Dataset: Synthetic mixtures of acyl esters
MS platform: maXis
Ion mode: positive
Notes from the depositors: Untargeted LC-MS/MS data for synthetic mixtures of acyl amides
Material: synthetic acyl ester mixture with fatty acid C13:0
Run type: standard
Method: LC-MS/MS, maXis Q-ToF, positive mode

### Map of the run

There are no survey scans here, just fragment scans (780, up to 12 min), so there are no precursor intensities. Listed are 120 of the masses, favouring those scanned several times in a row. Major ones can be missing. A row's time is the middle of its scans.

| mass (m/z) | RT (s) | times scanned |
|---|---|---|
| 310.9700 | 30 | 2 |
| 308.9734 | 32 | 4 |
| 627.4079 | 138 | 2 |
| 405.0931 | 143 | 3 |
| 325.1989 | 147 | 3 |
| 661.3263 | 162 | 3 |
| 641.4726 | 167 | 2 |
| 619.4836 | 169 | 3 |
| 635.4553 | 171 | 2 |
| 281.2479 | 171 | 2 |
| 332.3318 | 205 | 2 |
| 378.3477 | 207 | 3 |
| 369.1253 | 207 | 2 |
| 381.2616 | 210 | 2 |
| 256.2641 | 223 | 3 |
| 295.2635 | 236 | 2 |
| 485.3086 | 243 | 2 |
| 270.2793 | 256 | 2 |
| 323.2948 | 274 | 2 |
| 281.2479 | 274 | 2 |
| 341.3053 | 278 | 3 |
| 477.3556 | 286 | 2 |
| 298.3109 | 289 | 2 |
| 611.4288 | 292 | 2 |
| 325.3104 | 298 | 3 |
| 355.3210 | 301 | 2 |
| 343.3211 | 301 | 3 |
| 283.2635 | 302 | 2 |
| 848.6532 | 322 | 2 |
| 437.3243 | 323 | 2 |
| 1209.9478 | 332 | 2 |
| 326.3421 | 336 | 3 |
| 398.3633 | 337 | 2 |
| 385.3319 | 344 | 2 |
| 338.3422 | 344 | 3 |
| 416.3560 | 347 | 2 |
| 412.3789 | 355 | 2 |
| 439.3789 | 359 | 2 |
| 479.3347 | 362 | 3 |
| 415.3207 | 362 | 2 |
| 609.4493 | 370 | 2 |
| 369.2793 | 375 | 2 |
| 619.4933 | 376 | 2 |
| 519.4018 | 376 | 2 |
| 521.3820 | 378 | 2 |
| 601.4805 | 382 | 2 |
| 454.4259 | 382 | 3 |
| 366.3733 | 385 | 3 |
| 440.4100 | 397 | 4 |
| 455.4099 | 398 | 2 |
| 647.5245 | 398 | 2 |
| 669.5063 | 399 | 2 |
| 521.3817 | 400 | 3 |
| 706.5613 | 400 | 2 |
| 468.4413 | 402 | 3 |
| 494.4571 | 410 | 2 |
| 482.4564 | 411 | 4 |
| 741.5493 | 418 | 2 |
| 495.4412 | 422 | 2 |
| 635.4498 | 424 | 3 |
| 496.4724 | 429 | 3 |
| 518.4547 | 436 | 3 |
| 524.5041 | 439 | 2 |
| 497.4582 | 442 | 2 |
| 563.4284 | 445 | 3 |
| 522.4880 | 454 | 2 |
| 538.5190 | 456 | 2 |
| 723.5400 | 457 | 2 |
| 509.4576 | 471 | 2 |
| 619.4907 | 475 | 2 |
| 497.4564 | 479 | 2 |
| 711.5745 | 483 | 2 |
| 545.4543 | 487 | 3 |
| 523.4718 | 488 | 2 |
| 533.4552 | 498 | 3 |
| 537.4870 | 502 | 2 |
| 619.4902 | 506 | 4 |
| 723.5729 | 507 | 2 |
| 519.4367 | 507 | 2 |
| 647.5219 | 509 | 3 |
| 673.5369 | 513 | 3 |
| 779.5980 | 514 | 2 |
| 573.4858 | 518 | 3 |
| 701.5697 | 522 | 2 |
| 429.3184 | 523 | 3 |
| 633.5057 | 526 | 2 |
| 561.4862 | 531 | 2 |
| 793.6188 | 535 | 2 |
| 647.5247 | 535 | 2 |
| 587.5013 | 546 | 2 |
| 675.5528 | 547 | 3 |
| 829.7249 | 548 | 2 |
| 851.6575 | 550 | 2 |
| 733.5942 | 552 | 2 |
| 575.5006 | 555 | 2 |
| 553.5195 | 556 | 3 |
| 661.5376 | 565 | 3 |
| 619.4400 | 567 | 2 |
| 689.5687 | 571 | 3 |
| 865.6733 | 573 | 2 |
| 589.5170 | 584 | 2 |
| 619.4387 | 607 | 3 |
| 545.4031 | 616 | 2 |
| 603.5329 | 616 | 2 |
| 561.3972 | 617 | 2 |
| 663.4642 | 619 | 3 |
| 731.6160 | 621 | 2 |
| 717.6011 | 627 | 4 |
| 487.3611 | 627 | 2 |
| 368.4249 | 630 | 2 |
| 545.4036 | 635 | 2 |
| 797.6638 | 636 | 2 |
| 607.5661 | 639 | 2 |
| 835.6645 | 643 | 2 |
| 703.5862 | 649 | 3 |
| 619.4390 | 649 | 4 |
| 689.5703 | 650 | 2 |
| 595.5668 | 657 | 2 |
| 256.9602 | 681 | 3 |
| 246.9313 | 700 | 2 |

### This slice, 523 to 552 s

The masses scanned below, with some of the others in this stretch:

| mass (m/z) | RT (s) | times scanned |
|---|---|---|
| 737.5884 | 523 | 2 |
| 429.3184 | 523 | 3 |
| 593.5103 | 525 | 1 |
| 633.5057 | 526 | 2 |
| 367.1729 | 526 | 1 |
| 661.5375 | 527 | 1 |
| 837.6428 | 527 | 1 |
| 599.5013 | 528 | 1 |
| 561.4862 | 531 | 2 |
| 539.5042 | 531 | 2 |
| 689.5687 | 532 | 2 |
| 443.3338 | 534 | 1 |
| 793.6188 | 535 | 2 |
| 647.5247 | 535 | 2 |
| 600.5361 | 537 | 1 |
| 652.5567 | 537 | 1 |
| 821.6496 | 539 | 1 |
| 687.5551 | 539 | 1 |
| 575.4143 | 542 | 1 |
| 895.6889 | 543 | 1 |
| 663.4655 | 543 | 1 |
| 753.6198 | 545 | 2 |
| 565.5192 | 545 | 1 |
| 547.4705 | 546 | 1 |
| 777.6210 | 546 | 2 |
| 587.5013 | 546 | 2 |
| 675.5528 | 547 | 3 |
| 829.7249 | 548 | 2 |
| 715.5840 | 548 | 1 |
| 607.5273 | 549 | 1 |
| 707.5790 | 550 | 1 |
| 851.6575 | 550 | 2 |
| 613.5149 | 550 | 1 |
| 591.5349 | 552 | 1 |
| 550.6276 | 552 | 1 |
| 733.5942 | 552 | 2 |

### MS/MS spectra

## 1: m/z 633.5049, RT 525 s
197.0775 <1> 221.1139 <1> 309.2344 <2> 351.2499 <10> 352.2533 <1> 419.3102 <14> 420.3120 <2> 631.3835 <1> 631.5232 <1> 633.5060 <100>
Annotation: Tentative composition C37H70NaO6+. A better scan would help confirm this.

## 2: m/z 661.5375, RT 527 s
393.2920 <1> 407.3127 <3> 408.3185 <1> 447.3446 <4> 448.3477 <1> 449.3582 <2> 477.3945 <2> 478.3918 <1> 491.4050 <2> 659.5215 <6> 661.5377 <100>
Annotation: Composition C39H74NaO6+; not identified further. A better scan would help confirm this.

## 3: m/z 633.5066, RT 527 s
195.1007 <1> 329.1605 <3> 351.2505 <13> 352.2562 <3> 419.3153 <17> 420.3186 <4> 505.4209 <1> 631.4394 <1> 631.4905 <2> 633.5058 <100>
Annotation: Tentative composition C37H70NaO6+. A better scan would help confirm this.

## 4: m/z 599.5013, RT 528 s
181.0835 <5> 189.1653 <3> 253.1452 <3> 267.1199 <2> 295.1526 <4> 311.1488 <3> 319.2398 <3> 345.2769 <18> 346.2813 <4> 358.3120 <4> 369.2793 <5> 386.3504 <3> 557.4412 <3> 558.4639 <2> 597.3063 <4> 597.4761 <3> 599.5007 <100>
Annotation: Composition C37H68NaO4+; not identified further. Another ion of the same compound would help confirm this.

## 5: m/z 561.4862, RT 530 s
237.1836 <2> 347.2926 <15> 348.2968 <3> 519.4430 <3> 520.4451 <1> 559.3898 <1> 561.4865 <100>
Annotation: Tentative composition C34H66NaO4+. A better scan would help confirm this.
Peaks: 347.2926 C21H40NaO2+; 561.4865 precursor

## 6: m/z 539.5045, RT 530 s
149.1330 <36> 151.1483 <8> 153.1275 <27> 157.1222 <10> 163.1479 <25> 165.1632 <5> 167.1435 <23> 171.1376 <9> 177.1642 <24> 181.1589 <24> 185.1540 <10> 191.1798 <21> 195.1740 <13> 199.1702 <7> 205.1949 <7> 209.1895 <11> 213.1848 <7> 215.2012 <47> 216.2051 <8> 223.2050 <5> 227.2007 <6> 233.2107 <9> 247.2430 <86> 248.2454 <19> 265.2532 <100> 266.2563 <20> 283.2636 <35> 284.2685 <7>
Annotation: Composition C34H67O4+; not identified further.
Peaks: 149.1330 C11H17+; 151.1483 C11H19+; 153.1275 C10H17O+; 157.1222 C9H17O2+; 163.1479 C12H19+; 165.1632 C12H21+; 167.1435 C11H19O+; 171.1376 C10H19O2+; 177.1642 C13H21+; 181.1589 C12H21O+; 185.1540 C11H21O2+; 191.1798 C14H23+; 195.1740 C13H23O+; 205.1949 C15H25+; 209.1895 C14H25O+; 213.1848 C13H25O2+; 215.2012 C13H27O2+; 223.2050 C15H27O+; 227.2007 C14H27O2+; 233.2107 C13H29O3+; 265.2532 C18H33O+; 283.2636 C18H35O2+

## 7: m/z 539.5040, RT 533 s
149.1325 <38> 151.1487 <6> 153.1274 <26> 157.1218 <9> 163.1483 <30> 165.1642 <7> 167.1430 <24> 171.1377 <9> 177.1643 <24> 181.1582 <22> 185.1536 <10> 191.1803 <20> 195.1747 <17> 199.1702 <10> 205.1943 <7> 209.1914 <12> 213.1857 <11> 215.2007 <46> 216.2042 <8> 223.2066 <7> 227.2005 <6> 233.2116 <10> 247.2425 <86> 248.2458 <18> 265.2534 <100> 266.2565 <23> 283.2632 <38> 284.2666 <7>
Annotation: Composition C34H67O4+; not identified further.
Peaks: 149.1325 C11H17+; 151.1487 C11H19+; 153.1274 C10H17O+; 157.1218 C9H17O2+; 163.1483 C12H19+; 165.1642 C12H21+; 167.1430 C11H19O+; 171.1377 C10H19O2+; 177.1643 C13H21+; 181.1582 C12H21O+; 185.1536 C11H21O2+; 195.1747 C13H23O+; 205.1943 C15H25+; 213.1857 C13H25O2+; 215.2007 C13H27O2+; 227.2005 C14H27O2+; 233.2116 C13H29O3+; 247.2425 C18H31+; 265.2534 C18H33O+; 283.2632 C18H35O2+

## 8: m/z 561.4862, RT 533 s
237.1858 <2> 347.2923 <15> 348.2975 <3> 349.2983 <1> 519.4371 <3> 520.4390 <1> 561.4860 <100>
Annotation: Tentative composition C34H66NaO4+. A better scan would help confirm this.
Peaks: 347.2923 C21H40NaO2+; 519.4371 C31H60NaO4+ loss of C3H6; 561.4860 precursor

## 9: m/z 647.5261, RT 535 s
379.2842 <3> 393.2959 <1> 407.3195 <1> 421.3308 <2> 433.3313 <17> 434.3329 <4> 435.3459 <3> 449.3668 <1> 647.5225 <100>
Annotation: Ranked ion formulas (unconfirmed): C40H71O6+, score 0.45. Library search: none.

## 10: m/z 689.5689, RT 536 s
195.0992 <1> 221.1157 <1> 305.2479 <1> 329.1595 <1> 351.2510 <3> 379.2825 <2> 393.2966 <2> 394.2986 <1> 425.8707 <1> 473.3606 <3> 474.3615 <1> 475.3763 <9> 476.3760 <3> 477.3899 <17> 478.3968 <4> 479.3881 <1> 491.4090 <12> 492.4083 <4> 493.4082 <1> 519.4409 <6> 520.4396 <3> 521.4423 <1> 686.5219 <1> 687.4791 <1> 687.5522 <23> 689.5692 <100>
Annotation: Tentative composition C41H78NaO6+. A better scan would help confirm this.
Peaks: 305.2479 C20H33O2+; 351.2510 C19H36NaO4+; 379.2825 C21H40NaO4+; 393.2966 C22H42NaO4+; 473.3606 C28H50NaO4+; 475.3763 C28H52NaO4+; 477.3899 C28H54NaO4+; 491.4090 C31H55O4+; 519.4409 C33H59O4+; 689.5692 precursor

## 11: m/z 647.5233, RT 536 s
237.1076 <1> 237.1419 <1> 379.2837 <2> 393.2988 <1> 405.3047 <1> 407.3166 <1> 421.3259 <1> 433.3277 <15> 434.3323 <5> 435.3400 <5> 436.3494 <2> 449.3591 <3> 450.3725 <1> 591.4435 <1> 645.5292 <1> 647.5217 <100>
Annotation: Tentative composition C38H72NaO6+.
Peaks: 379.2837 C23H39O4+; 393.2988 C24H41O4+; 433.3277 C25H46NaO4+; 449.3591 C26H50NaO4+; 647.5217 precursor

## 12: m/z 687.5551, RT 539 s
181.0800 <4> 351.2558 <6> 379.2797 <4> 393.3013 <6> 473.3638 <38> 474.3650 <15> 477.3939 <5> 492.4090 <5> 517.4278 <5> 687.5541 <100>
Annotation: Tentative composition C41H76NaO6+. A better scan would help confirm this.

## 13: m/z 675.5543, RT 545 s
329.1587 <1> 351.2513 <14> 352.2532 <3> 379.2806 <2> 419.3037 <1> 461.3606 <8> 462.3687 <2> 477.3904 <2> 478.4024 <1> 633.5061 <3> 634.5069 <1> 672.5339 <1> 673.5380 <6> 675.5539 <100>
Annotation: Tentative composition C40H76NaO6+.
Peaks: 351.2513 C19H36NaO4+; 379.2806 C21H40NaO4+; 461.3606 C27H50NaO4+; 477.3904 C28H54NaO4+; 633.5061 C37H70NaO6+ loss of C3H6; 675.5539 precursor

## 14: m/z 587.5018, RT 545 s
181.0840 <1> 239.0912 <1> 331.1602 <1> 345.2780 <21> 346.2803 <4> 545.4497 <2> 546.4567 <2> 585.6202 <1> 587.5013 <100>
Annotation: Tentative composition C36H68NaO4+. A better scan would help confirm this.

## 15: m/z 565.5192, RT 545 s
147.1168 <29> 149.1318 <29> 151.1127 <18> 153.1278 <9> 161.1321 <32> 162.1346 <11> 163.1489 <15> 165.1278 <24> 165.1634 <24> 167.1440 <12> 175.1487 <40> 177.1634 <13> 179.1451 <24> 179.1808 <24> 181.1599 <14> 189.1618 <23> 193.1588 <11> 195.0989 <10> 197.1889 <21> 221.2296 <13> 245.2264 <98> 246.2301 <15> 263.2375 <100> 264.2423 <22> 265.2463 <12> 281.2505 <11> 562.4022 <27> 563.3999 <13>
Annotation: Composition C36H69O4+; not identified further.
Peaks: 147.1168 C11H15+; 149.1318 C11H17+; 151.1127 C10H15O+; 153.1278 C10H17O+; 161.1321 C12H17+; 163.1489 C12H19+; 165.1278 C11H17O+; 165.1634 C12H21+; 175.1487 C13H19+; 177.1634 C13H21+; 193.1588 C13H21O+; 197.1889 C13H25O+; 245.2264 C18H29+; 263.2375 C18H31O+

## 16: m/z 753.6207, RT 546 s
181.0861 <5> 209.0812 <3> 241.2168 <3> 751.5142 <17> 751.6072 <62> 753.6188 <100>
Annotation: Ranked ion formulas (unconfirmed): C43H86NaO8+, score 0.10. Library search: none.

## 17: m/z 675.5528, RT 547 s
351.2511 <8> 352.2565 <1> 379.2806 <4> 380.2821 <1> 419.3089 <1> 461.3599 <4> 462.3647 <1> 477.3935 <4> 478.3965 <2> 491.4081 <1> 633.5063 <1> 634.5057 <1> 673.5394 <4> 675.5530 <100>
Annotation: Tentative composition C40H76NaO6+.
Peaks: 351.2511 C19H36NaO4+; 379.2806 C21H40NaO4+; 461.3599 C27H50NaO4+; 477.3935 C30H53O4+; 633.5063 C37H70NaO6+ loss of C3H6; 675.5530 precursor

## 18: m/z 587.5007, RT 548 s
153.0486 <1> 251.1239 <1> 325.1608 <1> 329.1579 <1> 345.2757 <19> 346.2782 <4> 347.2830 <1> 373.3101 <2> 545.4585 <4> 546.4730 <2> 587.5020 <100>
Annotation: Tentative composition C36H68NaO4+. A better scan would help confirm this.
Peaks: 345.2757 C21H38NaO2+; 587.5020 precursor

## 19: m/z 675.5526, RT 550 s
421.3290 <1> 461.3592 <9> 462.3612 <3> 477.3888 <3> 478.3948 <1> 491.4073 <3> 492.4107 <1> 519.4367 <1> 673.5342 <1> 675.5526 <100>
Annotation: Tentative composition C40H76NaO6+.
Peaks: 421.3290 C24H46NaO4+; 461.3592 C27H50NaO4+; 491.4073 C29H56NaO4+; 519.4367 C31H60NaO4+; 675.5526 precursor

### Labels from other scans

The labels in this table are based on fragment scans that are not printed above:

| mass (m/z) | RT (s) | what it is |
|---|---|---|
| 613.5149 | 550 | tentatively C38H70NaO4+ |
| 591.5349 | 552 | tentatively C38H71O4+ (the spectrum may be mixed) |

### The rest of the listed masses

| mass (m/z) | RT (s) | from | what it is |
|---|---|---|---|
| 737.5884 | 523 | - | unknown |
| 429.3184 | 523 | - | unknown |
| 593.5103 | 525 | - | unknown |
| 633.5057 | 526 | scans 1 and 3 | tentatively C37H70NaO6+ |
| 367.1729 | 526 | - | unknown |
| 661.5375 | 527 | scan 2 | probably C39H74NaO6+ |
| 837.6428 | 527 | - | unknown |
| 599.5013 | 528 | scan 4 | probably C37H68NaO4+ |
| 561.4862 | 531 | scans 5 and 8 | tentatively C34H66NaO4+ |
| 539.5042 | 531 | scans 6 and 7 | C34H67O4+ |
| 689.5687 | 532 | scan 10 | tentatively C41H78NaO6+ |
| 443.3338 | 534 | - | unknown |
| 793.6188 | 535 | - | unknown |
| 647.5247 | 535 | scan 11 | tentatively C38H72NaO6+ |
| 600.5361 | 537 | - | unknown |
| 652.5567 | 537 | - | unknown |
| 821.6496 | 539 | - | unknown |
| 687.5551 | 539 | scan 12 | tentatively C41H76NaO6+ |
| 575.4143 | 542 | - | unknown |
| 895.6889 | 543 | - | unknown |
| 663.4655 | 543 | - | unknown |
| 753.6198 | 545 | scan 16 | unknown |
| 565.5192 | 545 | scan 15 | C36H69O4+ |
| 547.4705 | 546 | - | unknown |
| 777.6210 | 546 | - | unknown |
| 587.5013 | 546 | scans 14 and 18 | tentatively C36H68NaO4+ |
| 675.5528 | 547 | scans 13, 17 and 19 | tentatively C40H76NaO6+ |
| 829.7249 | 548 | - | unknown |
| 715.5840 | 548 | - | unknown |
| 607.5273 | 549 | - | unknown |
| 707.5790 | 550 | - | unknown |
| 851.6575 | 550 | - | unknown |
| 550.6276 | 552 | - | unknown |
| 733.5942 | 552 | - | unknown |